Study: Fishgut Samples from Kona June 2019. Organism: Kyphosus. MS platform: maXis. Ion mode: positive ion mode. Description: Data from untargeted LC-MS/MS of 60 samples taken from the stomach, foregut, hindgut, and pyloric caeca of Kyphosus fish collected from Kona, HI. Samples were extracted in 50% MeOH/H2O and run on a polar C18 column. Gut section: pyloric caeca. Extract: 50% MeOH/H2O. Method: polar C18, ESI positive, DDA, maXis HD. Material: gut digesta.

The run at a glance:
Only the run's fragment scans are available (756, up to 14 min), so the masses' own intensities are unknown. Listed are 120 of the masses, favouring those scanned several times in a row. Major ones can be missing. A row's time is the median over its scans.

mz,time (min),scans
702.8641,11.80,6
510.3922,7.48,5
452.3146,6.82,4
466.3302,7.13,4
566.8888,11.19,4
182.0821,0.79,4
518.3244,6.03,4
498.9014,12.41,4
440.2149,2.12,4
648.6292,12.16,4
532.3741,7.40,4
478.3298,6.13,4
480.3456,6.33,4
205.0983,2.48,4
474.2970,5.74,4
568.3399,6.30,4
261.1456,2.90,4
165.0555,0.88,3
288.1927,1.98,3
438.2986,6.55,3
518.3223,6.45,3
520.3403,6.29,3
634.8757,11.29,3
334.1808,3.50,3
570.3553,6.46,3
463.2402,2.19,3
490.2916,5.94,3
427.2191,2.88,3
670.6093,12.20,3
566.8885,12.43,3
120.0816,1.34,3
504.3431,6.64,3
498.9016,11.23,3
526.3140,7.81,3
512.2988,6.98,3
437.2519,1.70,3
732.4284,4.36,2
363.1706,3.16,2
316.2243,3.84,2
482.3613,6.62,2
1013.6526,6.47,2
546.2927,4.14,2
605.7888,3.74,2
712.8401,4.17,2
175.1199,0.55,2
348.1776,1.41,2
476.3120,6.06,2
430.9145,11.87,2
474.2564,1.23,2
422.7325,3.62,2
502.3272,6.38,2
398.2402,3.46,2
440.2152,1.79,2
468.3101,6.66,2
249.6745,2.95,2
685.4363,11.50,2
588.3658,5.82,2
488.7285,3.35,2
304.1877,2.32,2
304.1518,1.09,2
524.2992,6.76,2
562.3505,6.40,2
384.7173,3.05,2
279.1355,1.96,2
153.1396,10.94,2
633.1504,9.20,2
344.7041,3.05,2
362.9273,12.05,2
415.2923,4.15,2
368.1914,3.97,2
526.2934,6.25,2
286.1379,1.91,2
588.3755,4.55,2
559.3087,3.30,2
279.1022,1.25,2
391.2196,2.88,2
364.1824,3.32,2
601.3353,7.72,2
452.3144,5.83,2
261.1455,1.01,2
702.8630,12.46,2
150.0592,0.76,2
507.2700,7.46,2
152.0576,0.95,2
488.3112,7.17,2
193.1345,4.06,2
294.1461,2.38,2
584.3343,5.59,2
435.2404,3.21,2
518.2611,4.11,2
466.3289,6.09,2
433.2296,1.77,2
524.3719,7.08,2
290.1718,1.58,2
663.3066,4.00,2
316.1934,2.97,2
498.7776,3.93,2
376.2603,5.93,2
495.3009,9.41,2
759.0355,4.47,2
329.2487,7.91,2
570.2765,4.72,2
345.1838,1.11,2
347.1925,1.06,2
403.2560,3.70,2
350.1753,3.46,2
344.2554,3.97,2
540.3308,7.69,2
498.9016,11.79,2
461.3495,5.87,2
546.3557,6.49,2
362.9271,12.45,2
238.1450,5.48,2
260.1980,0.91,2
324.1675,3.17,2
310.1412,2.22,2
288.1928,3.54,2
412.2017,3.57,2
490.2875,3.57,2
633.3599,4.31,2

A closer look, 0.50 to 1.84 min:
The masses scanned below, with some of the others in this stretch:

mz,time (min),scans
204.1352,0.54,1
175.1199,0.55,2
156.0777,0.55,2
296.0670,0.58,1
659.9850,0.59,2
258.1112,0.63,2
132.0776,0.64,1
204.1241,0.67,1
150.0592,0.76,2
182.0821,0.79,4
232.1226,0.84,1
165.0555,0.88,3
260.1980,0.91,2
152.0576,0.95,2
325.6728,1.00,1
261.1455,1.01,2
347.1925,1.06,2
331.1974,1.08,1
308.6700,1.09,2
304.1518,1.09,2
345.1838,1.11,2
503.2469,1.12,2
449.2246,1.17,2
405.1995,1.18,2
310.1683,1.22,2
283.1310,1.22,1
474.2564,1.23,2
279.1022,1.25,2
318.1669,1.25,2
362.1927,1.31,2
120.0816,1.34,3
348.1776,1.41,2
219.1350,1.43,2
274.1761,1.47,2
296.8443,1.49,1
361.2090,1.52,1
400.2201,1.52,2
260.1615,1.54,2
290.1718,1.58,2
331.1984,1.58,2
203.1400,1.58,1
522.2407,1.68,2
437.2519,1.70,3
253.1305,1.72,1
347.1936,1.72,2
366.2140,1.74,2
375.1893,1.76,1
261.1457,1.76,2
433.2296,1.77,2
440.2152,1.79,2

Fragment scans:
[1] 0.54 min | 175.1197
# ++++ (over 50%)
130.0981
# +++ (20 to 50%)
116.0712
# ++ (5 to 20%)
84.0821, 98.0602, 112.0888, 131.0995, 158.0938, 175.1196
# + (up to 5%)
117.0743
Likely Arginine, NC(N)=NCCCC(N)C(=O)O (C6H14N4O2, [M+H]+). Estimated probability 0.90. Class: Carboxylic acids and derivatives.
Structure candidates for C6H14N4O2 [M+H]+, most likely first:
- Arginine, NC(N)=NCCCC(N)C(=O)O (90%)
- something else (10%)
Peak formulas, by exact mass:
- 84.0821 = C5H10N+ loss of CH5N3O2
- 98.0602 = C5H8NO+ loss of CH7N3O
- 116.0712 = C5H10NO2+ (*CCCC(N)C(=O)O)
- 130.0981 = C5H12N3O+ loss of CH3NO
- 158.0938 = C6H12N3O2+ loss of NH3
- 175.1196 = C6H15N4O2+ precursor

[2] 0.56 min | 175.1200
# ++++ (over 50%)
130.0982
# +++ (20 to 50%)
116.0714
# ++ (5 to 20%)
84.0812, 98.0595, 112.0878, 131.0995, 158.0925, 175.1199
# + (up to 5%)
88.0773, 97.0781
Best structure, with high confidence: Arginine, NC(N)=NCCCC(N)C(=O)O (C6H14N4O2, [M+H]+). Estimated probability 0.90. Class: Carboxylic acids and derivatives.
Structure candidates for C6H14N4O2 [M+H]+, most likely first:
- Arginine, NC(N)=NCCCC(N)C(=O)O (90%)
- something else (10%)
Peak formulas, by exact mass:
- 84.0812 = C5H10N+ loss of CH5N3O2
- 88.0773 = C4H10NO+ loss of C2H5N3O
- 112.0878 = C5H10N3+ loss of CH5NO2
- 116.0714 = C5H10NO2+ (*CCCC(N)C(=O)O)
- 130.0982 = C5H12N3O+ loss of CH3NO
- 158.0925 = C6H12N3O2+ loss of NH3
- 175.1199 = C6H15N4O2+ precursor

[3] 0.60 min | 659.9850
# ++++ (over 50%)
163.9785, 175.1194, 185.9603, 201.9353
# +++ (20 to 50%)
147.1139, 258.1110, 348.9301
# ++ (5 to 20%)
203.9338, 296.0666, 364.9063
Reads as inorganic or metal-containing ion. A better scan would help confirm this. Estimated probability 0.78.

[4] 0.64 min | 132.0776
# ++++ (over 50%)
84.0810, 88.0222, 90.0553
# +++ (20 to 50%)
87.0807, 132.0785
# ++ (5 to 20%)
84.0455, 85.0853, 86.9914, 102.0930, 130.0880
Tentative composition C4H10N3O2+. A better scan would help confirm this. Much of the strong signal is not assigned to this ion.

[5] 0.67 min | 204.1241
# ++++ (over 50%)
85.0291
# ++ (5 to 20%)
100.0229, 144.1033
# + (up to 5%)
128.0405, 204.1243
The ion is C9H18NO4+. Estimated probability 1.00.
Peak formulas, by exact mass:
- 85.0291 = C4H5O2+
- 144.1033 = C7H14NO2+ loss of C2H4O2
- 204.1243 = C9H18NO4+ precursor

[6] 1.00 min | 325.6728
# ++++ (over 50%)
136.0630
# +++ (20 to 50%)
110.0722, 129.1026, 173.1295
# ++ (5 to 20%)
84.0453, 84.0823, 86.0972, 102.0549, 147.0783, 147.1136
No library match. No formula scored well. Low-mass fragments fit 102.0549 C4H8NO2+, 86.0972 C5H12N+, 84.0823 C5H10N+, 84.0453 C4H6NO+.

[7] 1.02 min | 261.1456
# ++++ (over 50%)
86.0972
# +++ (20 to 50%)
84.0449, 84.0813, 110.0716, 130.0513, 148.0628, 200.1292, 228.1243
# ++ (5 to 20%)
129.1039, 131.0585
Likely formula C11H20N2O5 ([M+H]+, ion C11H21N2O5+). Estimated probability 0.98. Class: Carboxylic acids and derivatives.
Peak formulas, by exact mass:
- 84.0449 = C4H6NO+
- 84.0813 = C5H10N+
- 86.0972 = C5H12N+
- 130.0513 = C5H8NO3+
- 200.1292 = C10H18NO3+ loss of CH3NO2

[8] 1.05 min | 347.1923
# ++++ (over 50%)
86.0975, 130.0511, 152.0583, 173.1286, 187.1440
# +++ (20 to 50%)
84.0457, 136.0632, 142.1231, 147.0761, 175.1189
Likely formula C14H26N4O6 ([M+H]+, ion C14H27N4O6+). Estimated probability 0.97.
Peak formulas, by exact mass:
- 84.0457 = C4H6NO+
- 86.0975 = C5H12N+
- 130.0511 = C5H8NO3+
- 136.0632 = C7H8N2O+•
- 142.1231 = C8H16NO+
- 152.0583 = C7H8N2O2+•
- 173.1286 = C8H17N2O2+

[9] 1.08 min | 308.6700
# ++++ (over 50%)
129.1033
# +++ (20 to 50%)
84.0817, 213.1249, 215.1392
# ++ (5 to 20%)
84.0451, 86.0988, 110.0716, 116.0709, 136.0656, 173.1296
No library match. No formula scored well. Low-mass fragments fit 84.0817 C5H10N+, 84.0451 C4H6NO+.

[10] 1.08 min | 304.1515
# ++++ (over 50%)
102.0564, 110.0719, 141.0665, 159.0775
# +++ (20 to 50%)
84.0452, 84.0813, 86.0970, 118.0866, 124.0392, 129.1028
Likely formula C12H21N3O6 ([M+H]+, ion C12H22N3O6+). Estimated probability 0.87.
Structure candidates for C12H21N3O6 [M+H]+, most likely first:
- Gly-Glu-Val, CC(C)C(NC(=O)C(CCC(=O)O)NC(=O)CN)C(=O)O (23%)
- something else (77%)
Peak formulas, by exact mass:
- 84.0452 = C4H6NO+
- 84.0813 = C5H10N+
- 86.0970 = C5H12N+
- 102.0564 = C4H8NO2+
- 110.0719 = C5H8N3+
- 118.0866 = C5H12NO2+
- 124.0392 = C6H6NO2+
- 141.0665 = C6H9N2O2+
- 159.0775 = C6H11N2O3+

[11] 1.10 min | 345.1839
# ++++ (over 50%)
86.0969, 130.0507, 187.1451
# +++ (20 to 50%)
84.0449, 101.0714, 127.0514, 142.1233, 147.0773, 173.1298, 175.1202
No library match. No formula scored well. Low-mass fragments fit 147.0773 C5H11N2O3+, 130.0507 C5H8NO3+, 101.0714 C4H9N2O+, 86.0969 C5H12N+, 84.0449 C4H6NO+.

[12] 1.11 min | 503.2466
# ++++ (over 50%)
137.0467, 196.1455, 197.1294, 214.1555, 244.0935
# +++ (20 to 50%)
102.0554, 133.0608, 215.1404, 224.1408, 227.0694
Likely formula C20H34N6O9 ([M+H]+, ion C20H35N6O9+). Estimated probability 0.96.
Structure candidates for C20H34N6O9 [M+H]+, most likely first:
- CC(C)CC(NC(=O)C(N)CCC(N)=O)C(=O)NC(CCC(=O)O)C(=O)NC(CC(N)=O)C(=O)O (in silico) (12%)
- CCC(C)C(NC(=O)C(N)CCC(N)=O)C(=O)NC(CCC(=O)O)C(=O)NC(CC(N)=O)C(=O)O (in silico) (4%)
- something else (84%)
Peak formulas, by exact mass:
- 102.0554 = C4H8NO2+
- 133.0608 = C4H9N2O3+
- 137.0467 = C5H5N4O+
- 196.1455 = C10H18N3O+
- 197.1294 = C10H17N2O2+
- 214.1555 = C10H20N3O2+
- 215.1404 = C10H19N2O3+
- 224.1408 = C11H18N3O2+
- 227.0694 = C10H7N6O+
- 244.0935 = C9H14N3O5+

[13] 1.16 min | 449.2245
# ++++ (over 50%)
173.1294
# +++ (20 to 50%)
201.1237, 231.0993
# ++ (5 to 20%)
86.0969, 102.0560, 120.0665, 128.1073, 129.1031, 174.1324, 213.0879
Likely formula C18H32N4O9 ([M+H]+, ion C18H33N4O9+). Estimated probability 0.98.
Peak formulas, by exact mass:
- 86.0969 = C5H12N+
- 102.0560 = C4H8NO2+
- 128.1073 = C7H14NO+
- 173.1294 = C8H17N2O2+
- 201.1237 = C9H17N2O3+
- 213.0879 = C9H13N2O4+
- 231.0993 = C9H15N2O5+

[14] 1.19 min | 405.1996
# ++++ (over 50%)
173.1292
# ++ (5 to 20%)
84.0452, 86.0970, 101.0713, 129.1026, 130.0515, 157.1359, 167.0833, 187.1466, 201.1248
Tentative composition C16H29N4O8+. Estimated probability 0.54.
Peak formulas, by exact mass:
- 84.0452 = C4H6NO+
- 86.0970 = C5H12N+
- 101.0713 = C4H9N2O+
- 130.0515 = C5H8NO3+
- 167.0833 = C8H11N2O2+
- 173.1292 = C8H17N2O2+
- 201.1248 = C9H17N2O3+

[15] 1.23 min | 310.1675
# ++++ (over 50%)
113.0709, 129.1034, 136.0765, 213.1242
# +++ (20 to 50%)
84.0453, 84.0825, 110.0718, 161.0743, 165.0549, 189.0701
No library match. No formula scored well. Low-mass fragments fit 113.0709 C5H9N2O+, 84.0453 C4H6NO+.

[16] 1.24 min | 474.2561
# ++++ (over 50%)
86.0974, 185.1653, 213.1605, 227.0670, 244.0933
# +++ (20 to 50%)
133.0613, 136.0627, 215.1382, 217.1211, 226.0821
Likely formula C20H35N5O8 ([M+H]+, ion C20H36N5O8+). Estimated probability 0.98.
Peak formulas, by exact mass:
- 86.0974 = C5H12N+
- 133.0613 = C4H9N2O3+
- 136.0627 = C5H6N5+
- 185.1653 = C10H21N2O+
- 213.1605 = C11H21N2O2+
- 217.1211 = C9H17N2O4+
- 227.0670 = C9H11N2O5+
- 244.0933 = C9H14N3O5+

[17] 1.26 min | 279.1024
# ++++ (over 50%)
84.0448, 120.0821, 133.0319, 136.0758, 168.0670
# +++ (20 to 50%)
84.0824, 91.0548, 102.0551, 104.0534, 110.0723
Likely gamma-Glutamylmethionine, CSCCC(NC(=O)CCC(N)C(=O)O)C(=O)O (C10H18N2O5S, [M+H]+). Estimated probability 0.74. Class: Carboxylic acids and derivatives.
Structure candidates for C10H18N2O5S [M+H]+, most likely first:
- gamma-Glutamylmethionine, CSCCC(NC(=O)CCC(N)C(=O)O)C(=O)O (74%)
- something else (26%)
Peak formulas, by exact mass:
- 84.0448 = C4H6NO+
- 91.0548 = C7H7+
- 102.0551 = C4H8NO2+ (*CCC(N)C(=O)O)
- 104.0534 = C4H10NS+
- 133.0319 = C5H9O2S+ (*C(CCSC)C(=O)O)
- 136.0758 = C8H10NO+
- 168.0670 = C8H10NO3+

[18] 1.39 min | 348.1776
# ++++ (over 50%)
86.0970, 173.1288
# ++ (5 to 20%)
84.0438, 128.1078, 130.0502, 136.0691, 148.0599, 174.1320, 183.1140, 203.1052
Likely formula C14H25N3O7 ([M+H]+, ion C14H26N3O7+). Estimated probability 0.95.
Structure candidates for C14H25N3O7 [M+H]+, most likely first:
- Leu-Ser-Glu, CC(C)CC(N)C(=O)NC(CO)C(=O)NC(CCC(=O)O)C(=O)O (17%)
- something else (83%)
Peak formulas, by exact mass:
- 86.0970 = C5H12N+
- 128.1078 = C7H14NO+
- 130.0502 = C5H8NO3+
- 173.1288 = C8H17N2O2+
- 183.1140 = C9H15N2O2+
- 203.1052 = C8H15N2O4+

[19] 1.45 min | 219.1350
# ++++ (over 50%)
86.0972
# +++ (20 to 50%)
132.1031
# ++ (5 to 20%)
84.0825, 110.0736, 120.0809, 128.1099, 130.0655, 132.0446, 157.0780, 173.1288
Likely formula C9H18N2O4 ([M+H]+, ion C9H19N2O4+). Estimated probability 0.99.
Peak formulas, by exact mass:
- 86.0972 = C5H12N+
- 130.0655 = C9H8N+
- 132.1031 = C6H14NO2+ loss of C3H5NO2
- 173.1288 = C8H17N2O2+ loss of CH2O2

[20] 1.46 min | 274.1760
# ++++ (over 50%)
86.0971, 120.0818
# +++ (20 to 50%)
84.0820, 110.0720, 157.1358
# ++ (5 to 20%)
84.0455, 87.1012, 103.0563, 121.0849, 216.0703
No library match. Tentative formulas, best first: C12H24N3O4+, score 0.27. Low-mass fragments fit 86.0971 C5H12N+, 84.0820 C5H10N+, 84.0455 C4H6NO+.

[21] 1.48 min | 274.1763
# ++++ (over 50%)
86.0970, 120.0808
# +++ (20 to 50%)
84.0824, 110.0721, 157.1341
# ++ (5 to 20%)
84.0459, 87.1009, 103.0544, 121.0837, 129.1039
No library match. Tentative formulas, best first: C12H24N3O4+, score 0.40. Low-mass fragments fit 86.0970 C5H12N+, 84.0459 C4H6NO+.

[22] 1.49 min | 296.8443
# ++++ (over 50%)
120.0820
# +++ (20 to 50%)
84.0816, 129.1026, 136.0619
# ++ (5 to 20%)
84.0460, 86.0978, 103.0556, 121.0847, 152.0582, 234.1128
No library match. No formula scored well. Low-mass fragments fit 86.0978 C5H12N+, 84.0816 C5H10N+, 84.0460 C4H6NO+.

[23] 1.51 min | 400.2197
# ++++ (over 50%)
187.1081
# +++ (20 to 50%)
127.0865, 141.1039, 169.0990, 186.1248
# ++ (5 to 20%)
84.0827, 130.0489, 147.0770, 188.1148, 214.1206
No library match. No formula scored well. Low-mass fragments fit 147.0770 C5H11N2O3+, 141.1039 C7H13N2O+.

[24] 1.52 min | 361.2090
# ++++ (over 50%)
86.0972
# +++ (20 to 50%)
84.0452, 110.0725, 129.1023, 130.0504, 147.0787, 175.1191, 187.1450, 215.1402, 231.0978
Tentative composition C15H29N4O6+. Estimated probability 0.54.
Structure candidates for C15H28N4O6 [M+H]+, most likely first:
- Leu-Thr-Gln, CC(C)CC(N)C(=O)NC(C(=O)NC(CCC(N)=O)C(=O)O)C(C)O (21%)
- Ile-Thr-Gln, CCC(C)C(N)C(=O)NC(C(=O)NC(CCC(N)=O)C(=O)O)C(C)O (5%)
- Leu-Gln-Thr, CC(C)CC(N)C(=O)NC(CCC(N)=O)C(=O)NC(C(=O)O)C(C)O (4%)
- Thr-Ile-Gln, CCC(C)C(NC(=O)C(N)C(C)O)C(=O)NC(CCC(N)=O)C(=O)O (3%)
- Thr-Leu-Gln, CC(C)CC(NC(=O)C(N)C(C)O)C(=O)NC(CCC(N)=O)C(=O)O (3%)
- something else (64%)
Peak formulas, by exact mass:
- 84.0452 = C4H6NO+
- 86.0972 = C5H12N+
- 110.0725 = C5H8N3+
- 130.0504 = C5H8NO3+
- 175.1191 = C6H15N4O2+
- 187.1450 = C9H19N2O2+
- 215.1402 = C10H19N2O3+
- 231.0978 = C9H15N2O5+

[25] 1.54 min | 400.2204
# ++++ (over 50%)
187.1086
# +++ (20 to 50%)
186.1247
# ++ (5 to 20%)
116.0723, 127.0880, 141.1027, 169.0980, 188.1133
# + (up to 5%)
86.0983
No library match. No formula scored well. Low-mass fragments fit 127.0880 C6H11N2O+, 116.0723 C5H10NO2+.

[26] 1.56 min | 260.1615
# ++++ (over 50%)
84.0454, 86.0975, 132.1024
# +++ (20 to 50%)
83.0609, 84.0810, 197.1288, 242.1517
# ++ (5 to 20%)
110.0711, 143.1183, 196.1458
Likely formula C11H21N3O4 ([M+H]+, ion C11H22N3O4+). Estimated probability 0.96. Class: Carboxylic acids and derivatives.
Structure candidates for C11H21N3O4 [M+H]+, most likely first:
- Gln-Ile, CCC(C)C(NC(=O)C(N)CCC(N)=O)C(=O)O (13%)
- Gln-Leu, CC(C)CC(NC(=O)C(N)CCC(N)=O)C(=O)O (4%)
- something else (83%)
Peak formulas, by exact mass:
- 83.0609 = C4H7N2+
- 84.0454 = C4H6NO+
- 84.0810 = C5H10N+
- 86.0975 = C5H12N+
- 110.0711 = C5H8N3+
- 132.1024 = C6H14NO2+
- 143.1183 = C7H15N2O+
- 196.1458 = C10H18N3O+ loss of CH2O2 + H2O
- 197.1288 = C10H17N2O2+ loss of CH5NO2
- 242.1517 = C11H20N3O3+ loss of H2O

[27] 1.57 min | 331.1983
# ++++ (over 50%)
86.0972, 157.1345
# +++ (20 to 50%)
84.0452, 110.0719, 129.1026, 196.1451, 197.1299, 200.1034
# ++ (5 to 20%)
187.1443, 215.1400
Likely formula C14H26N4O5 ([M+H]+, ion C14H27N4O5+). Estimated probability 0.89.
Structure candidates for C14H26N4O5 [M+H]+, most likely first:
- Gln-Leu-Ala, CC(C)CC(NC(=O)C(N)CCC(N)=O)C(=O)NC(C)C(=O)O (14%)
- Gln-Ile-Ala, CCC(C)C(NC(=O)C(N)CCC(N)=O)C(=O)NC(C)C(=O)O (4%)
- something else (82%)
Peak formulas, by exact mass:
- 84.0452 = C4H6NO+
- 86.0972 = C5H12N+
- 110.0719 = C5H8N3+
- 157.1345 = C8H17N2O+
- 187.1443 = C9H19N2O2+
- 196.1451 = C10H18N3O+
- 197.1299 = C10H17N2O2+
- 200.1034 = C8H14N3O3+
- 215.1400 = C10H19N2O3+

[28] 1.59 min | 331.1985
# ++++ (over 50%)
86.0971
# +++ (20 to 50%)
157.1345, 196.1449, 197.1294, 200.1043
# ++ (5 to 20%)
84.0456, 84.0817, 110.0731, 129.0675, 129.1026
Likely formula C14H26N4O5 ([M+H]+, ion C14H27N4O5+). Estimated probability 0.90.
Structure candidates for C14H26N4O5 [M+H]+, most likely first:
- Gln-Leu-Ala, CC(C)CC(NC(=O)C(N)CCC(N)=O)C(=O)NC(C)C(=O)O (14%)
- Gln-Ile-Ala, CCC(C)C(NC(=O)C(N)CCC(N)=O)C(=O)NC(C)C(=O)O (4%)
- something else (82%)
Peak formulas, by exact mass:
- 84.0456 = C4H6NO+
- 84.0817 = C5H10N+
- 86.0971 = C5H12N+
- 129.0675 = C5H9N2O2+
- 157.1345 = C8H17N2O+
- 196.1449 = C10H18N3O+
- 197.1294 = C10H17N2O2+
- 200.1043 = C8H14N3O3+

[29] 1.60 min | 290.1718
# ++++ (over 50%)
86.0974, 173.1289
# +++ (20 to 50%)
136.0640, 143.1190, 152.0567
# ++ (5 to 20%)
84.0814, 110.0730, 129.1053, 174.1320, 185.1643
The ion is C12H24N3O5+. Estimated probability 0.91.
Peak formulas, by exact mass:
- 84.0814 = C5H10N+
- 86.0974 = C5H12N+
- 136.0640 = C7H8N2O+•
- 143.1190 = C7H15N2O+
- 152.0567 = C4H10NO5+
- 173.1289 = C8H17N2O2+

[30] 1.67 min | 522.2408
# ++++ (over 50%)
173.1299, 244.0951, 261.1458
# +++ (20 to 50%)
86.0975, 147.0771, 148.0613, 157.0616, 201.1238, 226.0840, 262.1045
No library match. No formula scored well. Low-mass fragments fit 157.0616 C6H9N2O3+, 147.0771 C5H11N2O3+, 86.0975 C5H12N+.

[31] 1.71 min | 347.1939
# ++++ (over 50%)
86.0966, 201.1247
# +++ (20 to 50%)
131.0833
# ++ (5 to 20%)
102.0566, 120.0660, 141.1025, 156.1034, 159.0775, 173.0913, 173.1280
Likely formula C14H26N4O6 ([M+H]+, ion C14H27N4O6+). Estimated probability 0.87. Class: Polypeptides.
Peak formulas, by exact mass:
- 86.0966 = C5H12N+
- 102.0566 = C4H8NO2+
- 131.0833 = C5H11N2O2+
- 141.1025 = C7H13N2O+
- 156.1034 = C8H14NO2+
- 159.0775 = C6H11N2O3+
- 201.1247 = C9H17N2O3+

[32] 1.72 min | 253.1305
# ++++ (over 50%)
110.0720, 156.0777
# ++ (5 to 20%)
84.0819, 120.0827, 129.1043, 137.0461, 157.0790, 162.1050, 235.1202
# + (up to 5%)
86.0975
The ion is C11H17N4O3+. Estimated probability 1.00. Class: Carboxylic acids and derivatives.
Peak formulas, by exact mass:
- 84.0819 = C5H10N+
- 86.0975 = C5H12N+
- 110.0720 = C5H8N3+
- 137.0461 = C5H5N4O+
- 156.0777 = C6H10N3O2+ loss of C5H7NO
- 235.1202 = C11H15N4O2+ loss of H2O

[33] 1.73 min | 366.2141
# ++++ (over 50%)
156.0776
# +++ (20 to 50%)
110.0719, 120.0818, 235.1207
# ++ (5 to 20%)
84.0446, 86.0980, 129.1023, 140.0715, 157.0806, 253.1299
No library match. No formula scored well. Low-mass fragments fit 86.0980 C5H12N+, 84.0446 C4H6NO+.

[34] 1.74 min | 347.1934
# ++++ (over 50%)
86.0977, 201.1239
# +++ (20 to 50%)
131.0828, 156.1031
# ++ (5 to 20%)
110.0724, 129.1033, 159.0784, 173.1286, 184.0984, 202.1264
Likely formula C14H26N4O6 ([M+H]+, ion C14H27N4O6+). Estimated probability 0.88. Class: Polypeptides.
Peak formulas, by exact mass:
- 86.0977 = C5H12N+
- 110.0724 = C5H8N3+
- 131.0828 = C5H11N2O2+
- 156.1031 = C8H14NO2+
- 159.0784 = C6H11N2O3+
- 173.1286 = C8H17N2O2+
- 184.0984 = C9H14NO3+
- 201.1239 = C9H17N2O3+

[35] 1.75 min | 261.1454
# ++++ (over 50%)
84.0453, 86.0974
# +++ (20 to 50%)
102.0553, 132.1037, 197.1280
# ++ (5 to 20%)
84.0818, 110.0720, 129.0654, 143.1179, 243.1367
Likely formula C11H20N2O5 ([M+H]+, ion C11H21N2O5+). Estimated probability 0.98. Class: Carboxylic acids and derivatives.
Structure candidates for C11H20N2O5 [M+H]+, most likely first:
- Glu-Leu, CC(C)CC(NC(=O)C(N)CCC(=O)O)C(=O)O (50%)
- glutamylisoleucine, CCC(C)C(NC(=O)C(N)CCC(=O)O)C(=O)O (4%)
- something else (46%)
Peak formulas, by exact mass:
- 84.0453 = C4H6NO+
- 84.0818 = C5H10N+
- 86.0974 = C5H12N+
- 102.0553 = C4H8NO2+
- 132.1037 = C6H14NO2+
- 143.1179 = C7H15N2O+
- 243.1367 = C11H19N2O4+ loss of H2O

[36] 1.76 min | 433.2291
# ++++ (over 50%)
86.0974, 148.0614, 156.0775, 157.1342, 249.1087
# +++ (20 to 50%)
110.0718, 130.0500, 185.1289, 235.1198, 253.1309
Likely formula C18H32N4O8 ([M+H]+, ion C18H33N4O8+). Estimated probability 0.98.
Peak formulas, by exact mass:
- 86.0974 = C5H12N+
- 110.0718 = C5H8N3+
- 130.0500 = C5H8NO3+
- 148.0614 = C5H10NO4+
- 156.0775 = C6H10N3O2+
- 157.1342 = C8H17N2O+
- 185.1289 = C9H17N2O2+
- 249.1087 = C9H17N2O6+

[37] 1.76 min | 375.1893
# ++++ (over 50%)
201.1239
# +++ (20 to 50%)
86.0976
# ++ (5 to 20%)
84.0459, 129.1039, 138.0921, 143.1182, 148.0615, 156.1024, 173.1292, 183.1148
Likely formula C15H26N4O7 ([M+H]+, ion C15H27N4O7+). Estimated probability 0.91. Class: Polypeptides.
Peak formulas, by exact mass:
- 84.0459 = C4H6NO+
- 86.0976 = C5H12N+
- 138.0921 = C8H12NO+
- 143.1182 = C7H15N2O+
- 148.0615 = C5H10NO4+
- 156.1024 = C8H14NO2+
- 173.1292 = C8H17N2O2+
- 183.1148 = C9H15N2O2+
- 201.1239 = C9H17N2O3+

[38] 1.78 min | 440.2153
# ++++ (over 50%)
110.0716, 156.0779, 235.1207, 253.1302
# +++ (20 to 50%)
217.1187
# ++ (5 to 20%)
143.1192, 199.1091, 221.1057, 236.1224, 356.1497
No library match. No formula scored well. Low-mass fragments fit 143.1192 C7H15N2O+, 110.0716 C5H8N3+.

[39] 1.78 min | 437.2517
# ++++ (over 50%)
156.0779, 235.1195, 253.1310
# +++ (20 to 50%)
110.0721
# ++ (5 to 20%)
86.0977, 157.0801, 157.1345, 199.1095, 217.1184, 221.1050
Likely formula C20H32N6O5 ([M+H]+, ion C20H33N6O5+). Estimated probability 0.92. Class: Polypeptides.
Structure candidates for C20H32N6O5 [M+H]+, most likely first:
- CCC(C)C(NC(=O)C(C)N)C(=O)N1CCCC1C(=O)NC(Cc1cnc[nH]1)C(=O)O (in silico) (11%)
- CC(C)CC(NC(=O)C(C)N)C(=O)N1CCCC1C(=O)NC(Cc1cnc[nH]1)C(=O)O (in silico) (7%)
- something else (82%)
Peak formulas, by exact mass:
- 86.0977 = C5H12N+
- 110.0721 = C5H8N3+
- 156.0779 = C6H10N3O2+
- 157.1345 = C8H17N2O+
- 199.1095 = C9H15N2O3+
- 221.1050 = C10H13N4O2+
- 235.1195 = C11H15N4O2+
- 253.1310 = C11H17N4O3+

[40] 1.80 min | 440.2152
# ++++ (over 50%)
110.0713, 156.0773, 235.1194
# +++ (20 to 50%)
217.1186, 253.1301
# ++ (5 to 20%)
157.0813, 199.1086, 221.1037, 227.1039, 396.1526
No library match. No formula scored well. Low-mass fragments fit 156.0773 C6H10N3O2+, 110.0713 C5H8N3+.

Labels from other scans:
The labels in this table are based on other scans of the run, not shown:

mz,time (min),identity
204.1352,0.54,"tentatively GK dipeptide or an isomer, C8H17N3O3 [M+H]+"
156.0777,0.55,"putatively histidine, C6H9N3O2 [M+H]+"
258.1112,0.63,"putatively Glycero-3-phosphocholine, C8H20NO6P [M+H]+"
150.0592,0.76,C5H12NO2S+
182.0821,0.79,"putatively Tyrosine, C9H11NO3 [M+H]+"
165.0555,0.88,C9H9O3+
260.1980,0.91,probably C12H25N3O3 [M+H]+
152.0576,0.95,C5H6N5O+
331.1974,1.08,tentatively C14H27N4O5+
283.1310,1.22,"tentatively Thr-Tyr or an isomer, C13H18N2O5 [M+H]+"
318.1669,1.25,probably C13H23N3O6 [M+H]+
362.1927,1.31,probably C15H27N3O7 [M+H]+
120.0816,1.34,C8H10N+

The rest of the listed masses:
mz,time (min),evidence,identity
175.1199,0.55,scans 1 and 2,"likely Arginine, C6H14N4O2 [M+H]+"
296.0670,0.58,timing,probably [M+K]+ of the molecule that gives 258.1112 (putatively Glycero-3-phosphocholine)
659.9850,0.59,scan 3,probably an inorganic or metal-containing ion
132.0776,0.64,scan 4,tentatively C4H10N3O2+ (the spectrum may be mixed)
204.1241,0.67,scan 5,C9H18NO4+
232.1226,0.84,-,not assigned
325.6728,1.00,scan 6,not assigned
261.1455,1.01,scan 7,probably C11H20N2O5 [M+H]+
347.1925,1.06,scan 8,probably C14H26N4O6 [M+H]+
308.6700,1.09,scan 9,not assigned
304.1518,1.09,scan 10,probably C12H21N3O6 [M+H]+
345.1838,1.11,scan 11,not assigned
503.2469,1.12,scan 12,probably C20H34N6O9 [M+H]+
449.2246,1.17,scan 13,probably C18H32N4O9 [M+H]+
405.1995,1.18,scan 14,tentatively C16H29N4O8+
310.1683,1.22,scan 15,not assigned
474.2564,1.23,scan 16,probably C20H35N5O8 [M+H]+
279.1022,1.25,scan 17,"likely gamma-Glutamylmethionine, C10H18N2O5S [M+H]+"
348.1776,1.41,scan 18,probably C14H25N3O7 [M+H]+
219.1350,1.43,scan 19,probably C9H18N2O4 [M+H]+
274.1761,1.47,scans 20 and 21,not assigned
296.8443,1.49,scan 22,not assigned
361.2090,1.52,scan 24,tentatively C15H29N4O6+
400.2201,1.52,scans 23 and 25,not assigned
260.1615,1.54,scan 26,probably C11H21N3O4 [M+H]+
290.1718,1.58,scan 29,C12H24N3O5+
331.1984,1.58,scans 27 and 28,probably C14H26N4O5 [M+H]+
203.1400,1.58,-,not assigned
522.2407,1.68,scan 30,not assigned
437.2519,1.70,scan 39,probably C20H32N6O5 [M+H]+
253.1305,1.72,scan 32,C11H17N4O3+
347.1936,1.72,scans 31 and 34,probably C14H26N4O6 [M+H]+
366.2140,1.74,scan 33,not assigned
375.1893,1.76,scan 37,probably C15H26N4O7 [M+H]+
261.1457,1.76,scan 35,probably C11H20N2O5 [M+H]+
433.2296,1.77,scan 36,probably C18H32N4O8 [M+H]+
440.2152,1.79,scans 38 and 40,not assigned

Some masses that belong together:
- At 0.63 min, 2 masses probably come from one molecule, putatively Glycero-3-phosphocholine (C8H20NO6P): 258.1112 [M+H]+ and 296.0670 [M+K]+.